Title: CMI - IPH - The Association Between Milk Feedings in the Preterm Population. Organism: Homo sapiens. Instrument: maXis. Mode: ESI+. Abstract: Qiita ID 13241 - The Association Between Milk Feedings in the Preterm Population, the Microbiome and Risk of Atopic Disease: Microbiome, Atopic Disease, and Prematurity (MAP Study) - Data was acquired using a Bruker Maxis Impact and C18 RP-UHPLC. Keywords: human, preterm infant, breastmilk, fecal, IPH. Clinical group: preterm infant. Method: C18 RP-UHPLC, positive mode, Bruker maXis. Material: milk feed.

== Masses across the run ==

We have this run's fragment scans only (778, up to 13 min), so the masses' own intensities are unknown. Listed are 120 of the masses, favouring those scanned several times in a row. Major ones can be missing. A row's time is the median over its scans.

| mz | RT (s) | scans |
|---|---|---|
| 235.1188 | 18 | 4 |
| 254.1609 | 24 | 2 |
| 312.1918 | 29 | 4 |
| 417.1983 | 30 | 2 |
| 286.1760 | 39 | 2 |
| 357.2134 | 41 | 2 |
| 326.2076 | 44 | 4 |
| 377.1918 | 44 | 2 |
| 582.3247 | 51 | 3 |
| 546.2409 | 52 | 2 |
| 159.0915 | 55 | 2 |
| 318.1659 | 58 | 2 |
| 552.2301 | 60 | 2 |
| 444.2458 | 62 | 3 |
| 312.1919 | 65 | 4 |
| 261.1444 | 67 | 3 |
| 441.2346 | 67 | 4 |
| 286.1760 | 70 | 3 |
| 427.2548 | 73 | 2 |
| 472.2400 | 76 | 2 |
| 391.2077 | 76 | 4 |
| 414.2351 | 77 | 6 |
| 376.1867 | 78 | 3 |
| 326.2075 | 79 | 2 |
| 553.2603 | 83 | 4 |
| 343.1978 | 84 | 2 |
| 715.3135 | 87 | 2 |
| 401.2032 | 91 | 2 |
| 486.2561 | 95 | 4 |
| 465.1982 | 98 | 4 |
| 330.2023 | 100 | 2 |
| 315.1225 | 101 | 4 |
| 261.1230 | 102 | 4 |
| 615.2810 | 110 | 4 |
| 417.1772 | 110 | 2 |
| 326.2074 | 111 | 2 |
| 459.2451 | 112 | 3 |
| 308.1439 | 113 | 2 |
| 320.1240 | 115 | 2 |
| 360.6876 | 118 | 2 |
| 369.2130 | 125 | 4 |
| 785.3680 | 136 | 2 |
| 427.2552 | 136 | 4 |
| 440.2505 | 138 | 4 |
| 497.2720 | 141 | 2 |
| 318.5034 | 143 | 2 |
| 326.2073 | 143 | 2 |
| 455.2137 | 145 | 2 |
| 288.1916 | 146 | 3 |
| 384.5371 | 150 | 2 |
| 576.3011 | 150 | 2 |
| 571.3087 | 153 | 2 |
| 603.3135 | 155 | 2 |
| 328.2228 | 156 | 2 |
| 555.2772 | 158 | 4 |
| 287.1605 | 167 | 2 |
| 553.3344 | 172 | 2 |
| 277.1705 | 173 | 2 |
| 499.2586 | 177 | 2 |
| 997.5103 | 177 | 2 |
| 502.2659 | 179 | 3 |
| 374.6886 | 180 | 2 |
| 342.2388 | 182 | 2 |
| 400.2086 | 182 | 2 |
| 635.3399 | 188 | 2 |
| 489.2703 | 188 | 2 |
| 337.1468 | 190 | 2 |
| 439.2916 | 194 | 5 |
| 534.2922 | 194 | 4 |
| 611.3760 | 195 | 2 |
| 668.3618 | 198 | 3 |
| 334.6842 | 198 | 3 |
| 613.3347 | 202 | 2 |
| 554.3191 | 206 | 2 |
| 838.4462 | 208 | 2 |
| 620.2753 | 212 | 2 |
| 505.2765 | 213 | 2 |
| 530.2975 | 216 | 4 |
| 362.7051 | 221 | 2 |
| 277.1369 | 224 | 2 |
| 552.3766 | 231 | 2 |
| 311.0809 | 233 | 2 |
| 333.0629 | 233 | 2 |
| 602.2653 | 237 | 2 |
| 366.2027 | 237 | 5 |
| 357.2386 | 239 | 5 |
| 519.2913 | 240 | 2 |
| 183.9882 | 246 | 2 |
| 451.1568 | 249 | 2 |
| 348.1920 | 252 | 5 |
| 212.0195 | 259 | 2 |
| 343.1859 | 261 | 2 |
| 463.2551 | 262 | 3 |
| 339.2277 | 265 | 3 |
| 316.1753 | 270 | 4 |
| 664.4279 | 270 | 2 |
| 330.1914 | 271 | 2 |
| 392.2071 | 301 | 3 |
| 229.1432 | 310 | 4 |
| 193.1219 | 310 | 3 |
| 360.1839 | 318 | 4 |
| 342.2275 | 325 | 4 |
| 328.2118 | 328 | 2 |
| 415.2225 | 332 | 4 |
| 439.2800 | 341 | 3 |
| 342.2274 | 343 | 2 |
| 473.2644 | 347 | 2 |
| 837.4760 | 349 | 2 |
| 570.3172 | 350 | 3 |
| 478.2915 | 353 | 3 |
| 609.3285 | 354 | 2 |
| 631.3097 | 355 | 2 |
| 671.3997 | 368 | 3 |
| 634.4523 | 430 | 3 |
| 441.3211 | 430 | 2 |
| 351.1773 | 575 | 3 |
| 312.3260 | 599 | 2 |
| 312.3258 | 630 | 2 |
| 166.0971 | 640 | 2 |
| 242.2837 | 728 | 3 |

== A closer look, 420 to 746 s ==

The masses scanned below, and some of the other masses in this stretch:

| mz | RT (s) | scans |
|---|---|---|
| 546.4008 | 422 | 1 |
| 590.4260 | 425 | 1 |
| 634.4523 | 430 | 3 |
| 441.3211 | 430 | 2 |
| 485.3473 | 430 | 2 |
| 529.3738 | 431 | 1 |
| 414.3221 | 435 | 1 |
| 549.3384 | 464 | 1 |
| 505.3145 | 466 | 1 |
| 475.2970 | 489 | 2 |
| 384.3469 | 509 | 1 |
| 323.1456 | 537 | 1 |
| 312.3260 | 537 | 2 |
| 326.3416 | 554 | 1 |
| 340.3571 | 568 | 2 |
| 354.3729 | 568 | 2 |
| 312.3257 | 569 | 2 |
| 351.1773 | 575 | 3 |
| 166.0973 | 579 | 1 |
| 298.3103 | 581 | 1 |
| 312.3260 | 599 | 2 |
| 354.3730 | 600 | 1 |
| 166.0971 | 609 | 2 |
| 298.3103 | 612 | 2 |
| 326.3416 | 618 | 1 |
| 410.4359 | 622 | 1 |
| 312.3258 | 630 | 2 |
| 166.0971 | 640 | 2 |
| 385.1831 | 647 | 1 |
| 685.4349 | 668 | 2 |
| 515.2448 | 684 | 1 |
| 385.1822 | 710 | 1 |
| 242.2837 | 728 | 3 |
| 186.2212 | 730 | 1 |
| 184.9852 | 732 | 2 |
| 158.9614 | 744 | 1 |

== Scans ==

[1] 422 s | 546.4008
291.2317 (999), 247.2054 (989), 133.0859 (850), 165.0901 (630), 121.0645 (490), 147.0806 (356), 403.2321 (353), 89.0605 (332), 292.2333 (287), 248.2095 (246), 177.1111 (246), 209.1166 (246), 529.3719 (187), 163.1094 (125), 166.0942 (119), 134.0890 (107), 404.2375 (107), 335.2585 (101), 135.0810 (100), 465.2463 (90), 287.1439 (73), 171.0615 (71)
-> Tentatively CCCCCCCCCc1ccc(OCCOCCOCCOCCOCCOCCOCCO)cc1 or a related isomer (C29H52O8, [M+NH4]+). (p = 0.52).
Fragment ions:
529.3719 C29H53O8+
403.2321 C20H35O8+
291.2317 C19H31O2+
247.2054 C17H27O+
209.1166 C12H17O3+
165.0901 C10H13O2+
147.0806 C10H11O+
135.0810 C9H11O+
121.0645 C8H9O+
Candidates for C29H52O8 [M+NH4]+, with the chance of each:
CCCCCCCCCc1ccc(OCCOCCOCCOCCOCCOCCOCCO)cc1: 22%
CCCCCCC(C)(C)c1ccc(OCCOCCOCCOCCOCCOCCOCCO)cc1: 18%
not listed: 60%

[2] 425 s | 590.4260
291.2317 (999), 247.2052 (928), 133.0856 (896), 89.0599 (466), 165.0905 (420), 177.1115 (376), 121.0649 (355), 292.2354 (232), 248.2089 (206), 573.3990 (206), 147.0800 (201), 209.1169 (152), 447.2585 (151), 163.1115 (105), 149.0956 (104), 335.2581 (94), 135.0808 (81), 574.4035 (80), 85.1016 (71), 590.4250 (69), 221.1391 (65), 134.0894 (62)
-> Tentatively CCCCCCCCCc1ccc(OCCOCCOCCOCCOCCOCCOCCOCCO)cc1 or a related isomer (C31H56O9, [M+NH4]+). (p = 0.52).
Fragment ions:
590.4250 C31H60NO9+ (precursor)
573.3990 C31H57O9+
447.2585 C22H39O9+
291.2317 C19H31O2+
247.2052 C17H27O+
209.1169 C12H17O3+
165.0905 C10H13O2+
163.1115 C11H15O+
149.0956 C10H13O+
147.0800 C10H11O+
135.0808 C9H11O+
121.0649 C8H9O+
85.1016 C6H13+
Candidates for C31H56O9 [M+NH4]+, with the chance of each:
CCCCCCCCCc1ccc(OCCOCCOCCOCCOCCOCCOCCOCCO)cc1: 30%
CCCCCCC(C)(C)c1ccc(OCCOCCOCCOCCOCCOCCOCCOCCO)cc1: 20%
not listed: 50%

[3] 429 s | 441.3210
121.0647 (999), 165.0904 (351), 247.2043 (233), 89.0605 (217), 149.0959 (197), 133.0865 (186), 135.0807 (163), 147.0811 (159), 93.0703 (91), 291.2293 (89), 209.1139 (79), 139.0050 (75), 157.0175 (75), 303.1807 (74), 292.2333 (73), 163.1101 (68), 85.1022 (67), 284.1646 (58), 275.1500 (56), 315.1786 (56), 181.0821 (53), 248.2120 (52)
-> Tentatively CCCCCCCCCc1ccc(OCCOCCOCCOCCOCCO)cc1 or a related isomer (C25H44O6, [M+H]+). (p = 0.52).
Fragment ions:
303.1807 C15H27O6+
165.0904 C10H13O2+
149.0959 C10H13O+
147.0811 C10H11O+
135.0807 C9H11O+
121.0647 C8H9O+
93.0703 C7H9+
Candidates for C25H44O6 [M+H]+, with the chance of each:
CCCCCCCCCc1ccc(OCCOCCOCCOCCOCCO)cc1: 21%
CCCCCCC(C)(C)c1ccc(OCCOCCOCCOCCOCCO)cc1: 9%
CCC(C)CCC(CC)c1ccc(OCCOCCOCCOCCOCCO)cc1: 4%
not listed: 66%

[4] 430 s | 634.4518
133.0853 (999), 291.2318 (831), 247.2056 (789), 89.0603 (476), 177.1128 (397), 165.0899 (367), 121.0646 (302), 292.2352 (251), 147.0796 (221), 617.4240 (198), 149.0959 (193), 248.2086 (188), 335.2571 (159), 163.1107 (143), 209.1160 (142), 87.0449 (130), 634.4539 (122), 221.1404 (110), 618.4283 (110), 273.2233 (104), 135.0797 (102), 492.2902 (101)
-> [M+NH4]+ of C33H60O10; best candidate, uncertain: Nonoxynol-9, CCCCCCCCCc1ccc(OCCOCCOCCOCCOCCOCCOCCOCCOCCO)cc1. (p = 0.53).
Fragment ions:
634.4539 C33H64NO10+ (precursor)
617.4240 C33H61O10+
335.2571 C21H35O3+
291.2318 C19H31O2+
247.2056 C17H27O+
221.1404 C13H19NO2+•
177.1128 C8H17O4+
163.1107 C11H15O+
149.0959 C10H13O+
147.0796 C10H11O+
135.0797 C9H11O+
133.0853 C6H13O3+
121.0646 C8H9O+
89.0603 C4H9O2+
87.0449 C4H7O2+
Candidates for C33H60O10 [M+NH4]+, with the chance of each:
Nonoxynol-9, CCCCCCCCCc1ccc(OCCOCCOCCOCCOCCOCCOCCOCCOCCO)cc1: 53%
CCC(C)CCC(CC)c1ccc(OCCOCCOCCOCCOCCOCCOCCOCCOCCO)cc1: 7%
CCC(C)CC(C)(CC)c1ccc(OCCOCCOCCOCCOCCOCCOCCOCCOCCO)cc1: 6%
CCCCCCC(C)(C)c1ccc(OCCOCCOCCOCCOCCOCCOCCOCCOCCO)cc1: 5%
not listed: 29%

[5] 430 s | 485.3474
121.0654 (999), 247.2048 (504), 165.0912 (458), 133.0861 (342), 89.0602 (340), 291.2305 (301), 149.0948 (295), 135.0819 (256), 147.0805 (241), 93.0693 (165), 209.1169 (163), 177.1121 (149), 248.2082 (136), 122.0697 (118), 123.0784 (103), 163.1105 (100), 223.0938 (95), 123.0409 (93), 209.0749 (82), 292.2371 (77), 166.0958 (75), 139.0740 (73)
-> Tentatively CCCCCCCCCc1ccc(OCCOCCOCCOCCOCCOCCO)cc1 or a related isomer (C27H48O7, [M+H]+). (p = 0.52).
Fragment ions:
247.2048 C17H27O+
209.1169 C12H17O3+
165.0912 C10H13O2+
147.0805 C10H11O+
121.0654 C8H9O+
93.0693 C7H9+
Candidates for C27H48O7 [M+H]+, with the chance of each:
CCCCCCCCCc1ccc(OCCOCCOCCOCCOCCOCCO)cc1: 44%
CCCCCCC(C)(C)c1ccc(OCCOCCOCCOCCOCCOCCO)cc1: 11%
CCCCCCCCCc1ccccc1OCCOCCOCCOCCOCCOCCO: 9%
CCC(C)CCC(CC)c1ccc(OCCOCCOCCOCCOCCOCCO)cc1: 5%
not listed: 31%

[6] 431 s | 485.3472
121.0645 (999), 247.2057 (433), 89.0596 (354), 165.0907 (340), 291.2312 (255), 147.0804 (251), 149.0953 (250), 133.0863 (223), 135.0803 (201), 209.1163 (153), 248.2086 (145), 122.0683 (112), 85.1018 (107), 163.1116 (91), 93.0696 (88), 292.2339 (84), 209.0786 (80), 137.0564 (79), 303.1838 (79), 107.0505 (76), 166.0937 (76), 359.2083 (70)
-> Tentatively CCCCCCCCCc1ccc(OCCOCCOCCOCCOCCOCCO)cc1 or a related isomer (C27H48O7, [M+H]+). (p = 0.51).
Fragment ions:
291.2312 C19H31O2+
247.2057 C17H27O+
209.1163 C12H17O3+
165.0907 C10H13O2+
163.1116 C11H15O+
149.0953 C10H13O+
147.0804 C10H11O+
135.0803 C9H11O+
121.0645 C8H9O+
93.0696 C7H9+
85.1018 C6H13+
Candidates for C27H48O7 [M+H]+, with the chance of each:
CCCCCCCCCc1ccc(OCCOCCOCCOCCOCCOCCO)cc1: 11%
CCCCCCC(C)(C)c1ccc(OCCOCCOCCOCCOCCOCCO)cc1: 11%
not listed: 78%

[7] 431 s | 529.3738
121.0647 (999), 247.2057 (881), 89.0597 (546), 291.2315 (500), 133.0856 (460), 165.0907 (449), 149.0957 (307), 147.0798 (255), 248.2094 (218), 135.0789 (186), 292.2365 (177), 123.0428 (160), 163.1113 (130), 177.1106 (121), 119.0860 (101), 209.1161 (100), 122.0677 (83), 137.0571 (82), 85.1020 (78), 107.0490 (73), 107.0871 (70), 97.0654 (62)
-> C29H53O8+; most likely C29H52O8 as [M+H]+. No structure assigned. (p = 0.90).
Fragment ions:
291.2315 C19H31O2+
247.2057 C17H27O+
165.0907 C10H13O2+
163.1113 C11H15O+
149.0957 C10H13O+
147.0798 C10H11O+
121.0647 C8H9O+
119.0860 C9H11+
107.0490 C7H7O+
97.0654 C6H9O+
85.1020 C6H13+
Candidates for C29H52O8 [M+H]+, with the chance of each:
CCCCCCCCCc1ccc(OCCOCCOCCOCCOCCOCCOCCO)cc1: 38%
CCCCCCC(C)(C)c1ccc(OCCOCCOCCOCCOCCOCCOCCO)cc1: 7%
CCCCCCCCCc1ccccc1OCCOCCOCCOCCOCCOCCOCCO: 5%
not listed: 50%

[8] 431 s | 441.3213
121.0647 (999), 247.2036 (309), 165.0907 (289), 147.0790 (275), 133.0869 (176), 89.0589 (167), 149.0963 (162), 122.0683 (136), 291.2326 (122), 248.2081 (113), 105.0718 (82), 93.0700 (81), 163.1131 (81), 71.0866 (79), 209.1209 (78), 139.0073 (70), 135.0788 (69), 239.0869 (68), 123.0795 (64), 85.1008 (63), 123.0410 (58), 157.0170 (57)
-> Ion formula probably C25H45O6+. The call may need more than this one scan. (p = 0.50).
Fragment ions:
291.2326 C19H31O2+
165.0907 C10H13O2+
149.0963 C10H13O+
123.0795 C8H11O+
121.0647 C8H9O+
93.0700 C7H9+
85.1008 C6H13+

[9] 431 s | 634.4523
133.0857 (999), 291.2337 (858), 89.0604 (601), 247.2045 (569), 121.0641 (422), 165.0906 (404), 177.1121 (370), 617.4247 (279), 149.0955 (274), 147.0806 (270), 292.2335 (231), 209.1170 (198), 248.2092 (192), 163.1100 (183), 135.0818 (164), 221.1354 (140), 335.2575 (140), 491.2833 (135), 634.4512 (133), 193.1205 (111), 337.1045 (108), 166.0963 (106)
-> [M+NH4]+ of C33H60O10; best candidate, uncertain: Nonoxynol-9, CCCCCCCCCc1ccc(OCCOCCOCCOCCOCCOCCOCCOCCOCCO)cc1. (p = 0.53). Likely class: Phenol ethers.
Fragment ions:
634.4512 C33H64NO10+ (precursor)
617.4247 C33H61O10+
491.2833 C24H43O10+
335.2575 C21H35O3+
209.1170 C12H17O3+
177.1121 C8H17O4+
165.0906 C10H13O2+
149.0955 C10H13O+
147.0806 C10H11O+
133.0857 C6H13O3+
121.0641 C8H9O+
89.0604 C4H9O2+
Candidates for C33H60O10 [M+NH4]+, with the chance of each:
Nonoxynol-9, CCCCCCCCCc1ccc(OCCOCCOCCOCCOCCOCCOCCOCCOCCO)cc1: 53%
CCC(C)CCC(CC)c1ccc(OCCOCCOCCOCCOCCOCCOCCOCCOCCO)cc1: 7%
CCC(C)CC(C)(CC)c1ccc(OCCOCCOCCOCCOCCOCCOCCOCCOCCO)cc1: 6%
CCCCCCC(C)(C)c1ccc(OCCOCCOCCOCCOCCOCCOCCOCCOCCO)cc1: 5%
not listed: 29%

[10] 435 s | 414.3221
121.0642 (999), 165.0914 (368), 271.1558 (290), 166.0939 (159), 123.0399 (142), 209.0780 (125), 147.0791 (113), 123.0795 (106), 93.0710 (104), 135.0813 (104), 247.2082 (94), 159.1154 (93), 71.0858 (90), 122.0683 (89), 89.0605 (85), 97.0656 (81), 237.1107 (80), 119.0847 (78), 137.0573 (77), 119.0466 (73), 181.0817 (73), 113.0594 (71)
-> Low-mass fragments fit 165.0914 C10H13O2+, 113.0594 C6H9O2+, 71.0858 C5H11+.

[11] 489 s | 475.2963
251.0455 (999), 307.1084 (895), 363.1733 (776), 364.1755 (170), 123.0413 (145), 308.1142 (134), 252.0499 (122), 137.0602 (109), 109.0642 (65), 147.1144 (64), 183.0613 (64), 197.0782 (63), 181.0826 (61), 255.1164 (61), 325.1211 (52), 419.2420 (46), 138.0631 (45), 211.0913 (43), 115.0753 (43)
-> C28H44O4P+; most likely C28H43O4P as [M+H]+. No structure assigned.

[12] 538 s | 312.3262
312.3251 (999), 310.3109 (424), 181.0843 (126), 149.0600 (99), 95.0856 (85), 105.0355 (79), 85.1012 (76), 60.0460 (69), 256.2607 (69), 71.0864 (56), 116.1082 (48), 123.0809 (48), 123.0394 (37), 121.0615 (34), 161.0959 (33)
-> Ion formula probably C20H42NO+.

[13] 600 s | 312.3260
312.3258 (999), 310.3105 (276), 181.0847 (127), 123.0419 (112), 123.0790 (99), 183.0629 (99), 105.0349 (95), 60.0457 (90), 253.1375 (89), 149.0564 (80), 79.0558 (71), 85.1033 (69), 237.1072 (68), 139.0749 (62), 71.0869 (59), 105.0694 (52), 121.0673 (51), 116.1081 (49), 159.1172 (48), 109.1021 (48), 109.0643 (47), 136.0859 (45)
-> Ion formula probably C20H42NO+. This scan alone may not settle the call.

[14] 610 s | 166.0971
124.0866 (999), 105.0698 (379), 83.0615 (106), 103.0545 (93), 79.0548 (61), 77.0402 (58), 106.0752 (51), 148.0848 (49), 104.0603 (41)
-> Ion formula probably C8H12N3O+. (p = 0.63).
Fragment ions:
124.0866 C6H10N3+
79.0548 C6H7+

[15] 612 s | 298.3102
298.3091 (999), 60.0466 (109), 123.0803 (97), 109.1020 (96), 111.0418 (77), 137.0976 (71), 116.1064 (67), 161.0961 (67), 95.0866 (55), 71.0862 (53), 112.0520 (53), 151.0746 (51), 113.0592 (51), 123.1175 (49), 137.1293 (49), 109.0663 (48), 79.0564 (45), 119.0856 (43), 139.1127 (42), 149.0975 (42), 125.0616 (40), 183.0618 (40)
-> C19H40NO+; most likely C19H39NO as [M+H]+. No structure assigned.

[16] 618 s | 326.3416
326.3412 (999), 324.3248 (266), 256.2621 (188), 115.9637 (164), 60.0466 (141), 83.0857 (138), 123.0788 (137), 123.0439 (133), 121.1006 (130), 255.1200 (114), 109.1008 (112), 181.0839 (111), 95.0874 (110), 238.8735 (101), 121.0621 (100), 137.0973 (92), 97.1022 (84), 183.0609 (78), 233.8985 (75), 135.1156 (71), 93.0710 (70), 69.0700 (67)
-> Ion formula probably C21H44NO+.

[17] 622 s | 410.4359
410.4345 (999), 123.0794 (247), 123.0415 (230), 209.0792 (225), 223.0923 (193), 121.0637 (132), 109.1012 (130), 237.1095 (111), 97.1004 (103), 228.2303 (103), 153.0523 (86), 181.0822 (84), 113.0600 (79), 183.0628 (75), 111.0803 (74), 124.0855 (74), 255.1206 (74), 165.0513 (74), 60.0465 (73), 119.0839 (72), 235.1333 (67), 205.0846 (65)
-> Low-mass fragments fit 113.0600 C6H9O2+, 111.0803 C7H11O+, 109.1012 C8H13+.

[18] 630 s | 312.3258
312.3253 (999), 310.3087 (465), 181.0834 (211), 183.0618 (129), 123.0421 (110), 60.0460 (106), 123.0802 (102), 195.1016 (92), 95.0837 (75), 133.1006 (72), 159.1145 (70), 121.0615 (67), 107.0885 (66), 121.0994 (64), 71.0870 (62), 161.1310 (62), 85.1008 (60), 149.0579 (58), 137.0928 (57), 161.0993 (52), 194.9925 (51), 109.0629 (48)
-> Ion formula probably C20H42NO+. This scan alone may not settle the call.

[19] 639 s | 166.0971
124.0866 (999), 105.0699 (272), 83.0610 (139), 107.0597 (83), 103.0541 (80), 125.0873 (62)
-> Ion formula probably C8H12N3O+. (p = 0.63).
Fragment ions:
124.0866 C6H10N3+
107.0597 C6H7N2+
83.0610 C4H7N2+

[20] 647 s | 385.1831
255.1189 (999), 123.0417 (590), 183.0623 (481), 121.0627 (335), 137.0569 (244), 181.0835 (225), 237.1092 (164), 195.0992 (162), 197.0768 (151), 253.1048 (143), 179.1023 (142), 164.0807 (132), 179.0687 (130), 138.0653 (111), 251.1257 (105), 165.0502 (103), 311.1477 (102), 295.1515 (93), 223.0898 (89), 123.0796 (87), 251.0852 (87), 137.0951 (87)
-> Ion formula probably C17H30NaO8+. (p = 0.60).
Fragment ions:
295.1515 C14H24NaO5+
253.1048 C11H18NaO5+
251.1257 C12H20NaO4+
237.1092 C11H18NaO4+
195.0992 C9H16NaO3+
183.0623 C7H12NaO4+
181.0835 C8H14NaO3+
179.0687 C8H12NaO3+
137.0951 C9H13O+
137.0569 C6H10NaO2+
123.0796 C8H11O+
123.0417 C5H8NaO2+
121.0627 C6H10NaO+

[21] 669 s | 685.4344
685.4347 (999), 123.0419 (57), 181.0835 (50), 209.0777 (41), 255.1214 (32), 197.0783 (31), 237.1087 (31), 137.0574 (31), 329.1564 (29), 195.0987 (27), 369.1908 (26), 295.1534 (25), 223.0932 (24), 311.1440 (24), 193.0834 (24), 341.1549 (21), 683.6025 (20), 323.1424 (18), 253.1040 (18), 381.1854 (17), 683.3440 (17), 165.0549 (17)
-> Composition C42H63NaO4P+; not identified further. This ion alone may not settle the call.

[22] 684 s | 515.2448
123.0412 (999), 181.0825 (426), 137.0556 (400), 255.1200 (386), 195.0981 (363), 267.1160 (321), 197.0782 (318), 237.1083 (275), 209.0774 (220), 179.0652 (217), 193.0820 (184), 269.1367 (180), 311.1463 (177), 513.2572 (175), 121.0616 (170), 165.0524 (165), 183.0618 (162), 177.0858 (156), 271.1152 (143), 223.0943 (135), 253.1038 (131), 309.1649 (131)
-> Ion formula probably C21H35N6O9+. The call may need more than this one scan. (p = 0.62).
Fragment ions:
311.1463 C12H19N6O4+
309.1649 C12H25N2O7+
271.1152 C9H15N6O4+
269.1367 C12H19N3O4+•
255.1200 C9H15N6O3+
237.1083 C8H17N2O6+
223.0943 C8H11N6O2+
197.0782 C6H9N6O2+
193.0820 C6H13N2O5+
137.0556 C3H9N2O4+
121.0616 C3H9N2O3+

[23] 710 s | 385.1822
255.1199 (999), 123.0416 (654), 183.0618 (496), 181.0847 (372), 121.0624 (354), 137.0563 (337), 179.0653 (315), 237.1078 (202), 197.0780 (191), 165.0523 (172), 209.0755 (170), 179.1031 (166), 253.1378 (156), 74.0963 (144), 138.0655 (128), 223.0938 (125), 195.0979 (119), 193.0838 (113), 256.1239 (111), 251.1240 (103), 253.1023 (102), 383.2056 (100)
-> Ion formula probably C17H30NaO8+. (p = 0.60).
Fragment ions:
255.1199 C11H20NaO5+
223.0938 C10H16NaO4+
197.0780 C8H14NaO4+
193.0838 C9H14NaO3+
183.0618 C7H12NaO4+
165.0523 C7H10NaO3+
137.0563 C6H10NaO2+
123.0416 C5H8NaO2+
121.0624 C6H10NaO+

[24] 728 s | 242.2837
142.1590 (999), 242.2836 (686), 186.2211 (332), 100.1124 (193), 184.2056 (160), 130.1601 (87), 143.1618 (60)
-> C16H36N, seen as [M]+; assigned to Tetrabutylammonium, CCCC[N+](CCCC)(CCCC)CCCC. (p = 0.97). Likely class: Organonitrogen compounds.
Fragment ions:
242.2836 C16H36N+ (precursor)
186.2211 C12H28N+
184.2056 C12H26N+
142.1590 C9H20N+
100.1124 C6H14N+
Candidates for C16H36N [M]+, with the chance of each:
Tetrabutylammonium, CCCC[N+](CCCC)(CCCC)CCCC: 97%
not listed: 3%

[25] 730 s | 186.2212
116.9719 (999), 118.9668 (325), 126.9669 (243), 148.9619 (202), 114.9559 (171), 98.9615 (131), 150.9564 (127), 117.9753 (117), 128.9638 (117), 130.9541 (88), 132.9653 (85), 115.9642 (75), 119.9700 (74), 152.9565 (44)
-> Ion formula probably C12H28N+. The call may need more than this one scan. Some main peaks are unassigned, so the spectrum may be mixed.

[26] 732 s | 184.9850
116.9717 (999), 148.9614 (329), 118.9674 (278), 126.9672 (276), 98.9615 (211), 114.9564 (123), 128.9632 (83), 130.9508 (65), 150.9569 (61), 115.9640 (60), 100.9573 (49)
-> Reads as inorganic or metal-containing ion. (p = 0.80)

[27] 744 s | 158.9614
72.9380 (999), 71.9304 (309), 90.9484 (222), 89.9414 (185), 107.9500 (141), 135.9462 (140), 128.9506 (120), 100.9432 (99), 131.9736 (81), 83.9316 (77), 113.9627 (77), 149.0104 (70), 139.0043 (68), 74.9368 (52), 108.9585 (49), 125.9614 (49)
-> Reads as salt cluster ion. (p = 0.80)

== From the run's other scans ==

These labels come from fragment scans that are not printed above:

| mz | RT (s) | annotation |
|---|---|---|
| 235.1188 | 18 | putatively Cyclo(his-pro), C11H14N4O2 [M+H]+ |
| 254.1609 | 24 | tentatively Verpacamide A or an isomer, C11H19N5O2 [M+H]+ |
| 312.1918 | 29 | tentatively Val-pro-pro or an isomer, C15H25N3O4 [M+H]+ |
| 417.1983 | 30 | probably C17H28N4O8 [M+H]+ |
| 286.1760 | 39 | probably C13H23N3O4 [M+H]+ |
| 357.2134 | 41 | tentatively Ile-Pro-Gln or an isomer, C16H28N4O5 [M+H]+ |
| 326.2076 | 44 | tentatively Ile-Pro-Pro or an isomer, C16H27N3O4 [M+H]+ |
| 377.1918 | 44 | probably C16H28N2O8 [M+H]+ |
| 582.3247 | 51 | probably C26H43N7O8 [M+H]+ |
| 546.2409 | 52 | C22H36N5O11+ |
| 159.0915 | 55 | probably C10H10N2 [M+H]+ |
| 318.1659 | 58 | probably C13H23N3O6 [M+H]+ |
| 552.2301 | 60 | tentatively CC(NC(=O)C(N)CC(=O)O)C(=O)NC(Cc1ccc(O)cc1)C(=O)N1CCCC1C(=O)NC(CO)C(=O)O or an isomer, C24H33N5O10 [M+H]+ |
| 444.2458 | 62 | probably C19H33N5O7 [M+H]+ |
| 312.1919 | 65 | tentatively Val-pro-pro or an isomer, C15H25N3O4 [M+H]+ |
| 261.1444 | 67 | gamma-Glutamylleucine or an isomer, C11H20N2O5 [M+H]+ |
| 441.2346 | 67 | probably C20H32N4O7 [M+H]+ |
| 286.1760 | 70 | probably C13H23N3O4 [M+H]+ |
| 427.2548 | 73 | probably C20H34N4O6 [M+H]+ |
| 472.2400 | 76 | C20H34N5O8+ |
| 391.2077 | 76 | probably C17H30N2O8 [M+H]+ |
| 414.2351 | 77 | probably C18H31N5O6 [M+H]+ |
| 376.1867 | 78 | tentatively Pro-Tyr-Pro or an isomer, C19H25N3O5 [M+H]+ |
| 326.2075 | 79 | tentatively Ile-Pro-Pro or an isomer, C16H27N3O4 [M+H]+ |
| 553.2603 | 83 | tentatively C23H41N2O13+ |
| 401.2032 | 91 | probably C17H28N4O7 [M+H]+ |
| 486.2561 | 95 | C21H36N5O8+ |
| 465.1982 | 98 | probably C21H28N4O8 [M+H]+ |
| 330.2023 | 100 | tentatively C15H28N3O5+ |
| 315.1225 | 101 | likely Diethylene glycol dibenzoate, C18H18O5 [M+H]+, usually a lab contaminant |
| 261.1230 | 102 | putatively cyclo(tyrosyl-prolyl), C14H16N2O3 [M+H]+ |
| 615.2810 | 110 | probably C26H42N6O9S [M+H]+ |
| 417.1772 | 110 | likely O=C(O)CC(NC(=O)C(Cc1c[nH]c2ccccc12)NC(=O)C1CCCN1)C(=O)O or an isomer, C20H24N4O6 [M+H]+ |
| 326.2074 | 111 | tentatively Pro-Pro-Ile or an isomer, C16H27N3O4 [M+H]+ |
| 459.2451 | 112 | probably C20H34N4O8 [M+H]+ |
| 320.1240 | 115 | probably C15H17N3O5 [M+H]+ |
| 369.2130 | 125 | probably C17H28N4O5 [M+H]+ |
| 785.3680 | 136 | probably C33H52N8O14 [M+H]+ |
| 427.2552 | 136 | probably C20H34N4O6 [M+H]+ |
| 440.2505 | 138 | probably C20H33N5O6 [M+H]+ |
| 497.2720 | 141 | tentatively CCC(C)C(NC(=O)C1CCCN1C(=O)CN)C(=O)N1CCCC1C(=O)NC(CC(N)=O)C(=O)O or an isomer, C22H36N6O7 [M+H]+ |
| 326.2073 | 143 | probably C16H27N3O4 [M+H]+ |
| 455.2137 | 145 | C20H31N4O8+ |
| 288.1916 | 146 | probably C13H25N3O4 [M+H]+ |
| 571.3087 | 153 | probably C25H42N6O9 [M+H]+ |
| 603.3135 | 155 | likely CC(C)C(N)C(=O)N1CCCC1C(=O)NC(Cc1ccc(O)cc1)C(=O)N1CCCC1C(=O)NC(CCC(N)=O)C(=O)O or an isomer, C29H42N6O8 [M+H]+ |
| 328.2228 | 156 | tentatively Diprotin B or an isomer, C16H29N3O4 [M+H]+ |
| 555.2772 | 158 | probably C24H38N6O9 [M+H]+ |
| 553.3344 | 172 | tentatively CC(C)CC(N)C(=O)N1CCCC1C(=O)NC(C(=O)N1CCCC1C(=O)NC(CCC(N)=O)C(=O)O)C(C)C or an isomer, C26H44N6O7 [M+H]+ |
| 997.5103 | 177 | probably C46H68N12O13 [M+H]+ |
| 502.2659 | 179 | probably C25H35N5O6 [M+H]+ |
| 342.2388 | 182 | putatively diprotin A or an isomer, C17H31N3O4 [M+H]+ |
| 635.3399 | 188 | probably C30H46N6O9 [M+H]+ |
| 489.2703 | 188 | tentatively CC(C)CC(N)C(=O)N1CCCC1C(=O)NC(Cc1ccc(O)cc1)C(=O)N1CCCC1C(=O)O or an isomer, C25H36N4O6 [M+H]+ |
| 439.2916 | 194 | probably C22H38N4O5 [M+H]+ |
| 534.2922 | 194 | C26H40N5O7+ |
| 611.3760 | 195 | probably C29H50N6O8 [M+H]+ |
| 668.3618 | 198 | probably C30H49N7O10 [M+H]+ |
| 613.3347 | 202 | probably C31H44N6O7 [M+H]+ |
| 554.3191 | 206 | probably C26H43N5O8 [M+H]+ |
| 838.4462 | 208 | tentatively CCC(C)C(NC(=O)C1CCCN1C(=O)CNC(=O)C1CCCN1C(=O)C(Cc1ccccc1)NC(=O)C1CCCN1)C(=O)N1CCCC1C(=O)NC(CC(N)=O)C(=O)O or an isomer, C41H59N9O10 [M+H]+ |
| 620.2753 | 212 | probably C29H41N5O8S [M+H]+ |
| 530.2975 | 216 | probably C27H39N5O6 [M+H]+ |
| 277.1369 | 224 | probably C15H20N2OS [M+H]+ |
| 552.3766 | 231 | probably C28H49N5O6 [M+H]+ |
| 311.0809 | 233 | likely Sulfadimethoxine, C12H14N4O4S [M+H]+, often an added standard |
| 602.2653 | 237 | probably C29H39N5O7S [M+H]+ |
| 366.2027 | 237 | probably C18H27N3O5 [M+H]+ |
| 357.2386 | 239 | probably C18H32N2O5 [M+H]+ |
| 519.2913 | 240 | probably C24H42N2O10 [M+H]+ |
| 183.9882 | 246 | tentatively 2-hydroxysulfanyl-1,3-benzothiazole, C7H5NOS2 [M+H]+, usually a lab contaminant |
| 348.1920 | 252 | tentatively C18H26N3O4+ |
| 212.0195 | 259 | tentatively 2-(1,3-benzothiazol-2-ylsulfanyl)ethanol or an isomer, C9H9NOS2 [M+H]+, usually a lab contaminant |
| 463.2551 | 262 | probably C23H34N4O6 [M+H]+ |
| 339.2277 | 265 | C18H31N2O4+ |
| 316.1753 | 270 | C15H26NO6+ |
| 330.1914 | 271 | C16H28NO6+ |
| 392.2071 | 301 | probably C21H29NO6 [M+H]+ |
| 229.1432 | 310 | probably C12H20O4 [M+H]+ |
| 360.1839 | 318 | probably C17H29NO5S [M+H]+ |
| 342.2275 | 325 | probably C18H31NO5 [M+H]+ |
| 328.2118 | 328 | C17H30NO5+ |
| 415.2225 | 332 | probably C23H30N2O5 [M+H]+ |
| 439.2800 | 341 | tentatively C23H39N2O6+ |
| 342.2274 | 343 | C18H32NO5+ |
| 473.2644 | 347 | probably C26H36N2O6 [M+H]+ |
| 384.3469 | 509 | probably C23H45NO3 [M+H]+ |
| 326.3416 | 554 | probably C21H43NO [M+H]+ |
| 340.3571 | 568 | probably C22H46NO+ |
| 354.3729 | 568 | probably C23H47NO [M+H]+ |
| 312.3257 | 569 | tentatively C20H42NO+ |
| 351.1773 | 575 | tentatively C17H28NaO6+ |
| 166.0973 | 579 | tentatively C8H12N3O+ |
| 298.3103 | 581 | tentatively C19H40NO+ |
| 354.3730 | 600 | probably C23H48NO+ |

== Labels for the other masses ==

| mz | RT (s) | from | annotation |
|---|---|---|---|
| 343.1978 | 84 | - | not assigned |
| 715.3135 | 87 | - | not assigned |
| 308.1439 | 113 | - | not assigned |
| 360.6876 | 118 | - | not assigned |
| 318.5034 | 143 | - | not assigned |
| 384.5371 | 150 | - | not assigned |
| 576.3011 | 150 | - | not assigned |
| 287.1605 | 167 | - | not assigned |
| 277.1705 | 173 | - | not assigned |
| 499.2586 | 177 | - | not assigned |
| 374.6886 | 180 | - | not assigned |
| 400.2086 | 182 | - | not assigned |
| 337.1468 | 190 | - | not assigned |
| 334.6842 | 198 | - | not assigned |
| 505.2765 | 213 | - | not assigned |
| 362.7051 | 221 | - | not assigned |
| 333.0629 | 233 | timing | probably [M+Na]+ of the molecule that gives 311.0809 (likely Sulfadimethoxine), often an added standard |
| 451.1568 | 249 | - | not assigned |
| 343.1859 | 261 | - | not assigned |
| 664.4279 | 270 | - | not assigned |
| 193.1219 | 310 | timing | probably [M+H-2H2O]+ of the molecule that gives 229.1432 (C12H20O4) |
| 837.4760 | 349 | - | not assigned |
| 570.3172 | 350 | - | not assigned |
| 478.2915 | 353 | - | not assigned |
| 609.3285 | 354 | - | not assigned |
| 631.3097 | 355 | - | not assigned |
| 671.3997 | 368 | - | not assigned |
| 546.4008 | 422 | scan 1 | tentatively CCCCCCCCCc1ccc(OCCOCCOCCOCCOCCOCCOCCO)cc1 or an isomer, C29H52O8 [M+NH4]+, usually a lab contaminant |
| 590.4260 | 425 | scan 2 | tentatively CCCCCCCCCc1ccc(OCCOCCOCCOCCOCCOCCOCCOCCO)cc1 or an isomer, C31H56O9 [M+NH4]+, usually a lab contaminant |
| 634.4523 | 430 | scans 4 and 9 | tentatively Nonoxynol-9, C33H60O10 [M+NH4]+, usually a lab contaminant |
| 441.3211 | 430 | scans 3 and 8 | tentatively CCCCCCCCCc1ccc(OCCOCCOCCOCCOCCO)cc1 or an isomer, C25H44O6 [M+H]+, usually a lab contaminant |
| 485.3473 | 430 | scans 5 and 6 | tentatively CCCCCCCCCc1ccc(OCCOCCOCCOCCOCCOCCO)cc1 or an isomer, C27H48O7 [M+H]+, usually a lab contaminant |
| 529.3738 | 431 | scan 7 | probably C29H52O8 [M+H]+ |
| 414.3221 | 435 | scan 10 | not assigned |
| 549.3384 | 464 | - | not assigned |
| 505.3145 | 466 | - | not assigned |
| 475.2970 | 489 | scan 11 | probably C28H43O4P [M+H]+ |
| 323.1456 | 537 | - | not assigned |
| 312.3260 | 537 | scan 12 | tentatively C20H42NO+ |
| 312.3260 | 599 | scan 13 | tentatively C20H42NO+ |
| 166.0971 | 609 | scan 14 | tentatively C8H12N3O+ |
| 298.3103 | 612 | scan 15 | probably C19H39NO [M+H]+ |
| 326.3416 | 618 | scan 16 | tentatively C21H44NO+ |
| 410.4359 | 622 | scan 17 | not assigned |
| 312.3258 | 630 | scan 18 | tentatively C20H42NO+ |
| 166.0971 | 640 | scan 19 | tentatively C8H12N3O+ |
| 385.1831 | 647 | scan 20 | tentatively C17H30NaO8+ |
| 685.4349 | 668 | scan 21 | probably C42H63NaO4P+ |
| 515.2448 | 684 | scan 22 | tentatively C21H35N6O9+ |
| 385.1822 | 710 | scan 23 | tentatively C17H30NaO8+ |
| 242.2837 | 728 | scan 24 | Tetrabutylammonium, C16H36N [M]+, usually a lab contaminant |
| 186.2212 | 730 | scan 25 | tentatively C12H28N+ (the spectrum may be mixed) |
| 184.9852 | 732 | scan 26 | probably an inorganic or metal-containing ion |
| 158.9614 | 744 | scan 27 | probably a salt cluster ion |

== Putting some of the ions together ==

- At 233 s, 2 masses probably come from one molecule, likely Sulfadimethoxine (C12H14N4O4S), often an added standard: 311.0809 [M+H]+ and 333.0629 [M+Na]+.
- At 310 s, 2 masses probably come from one molecule, C12H20O4: 229.1432 [M+H]+ and 193.1219 [M+H-2H2O]+.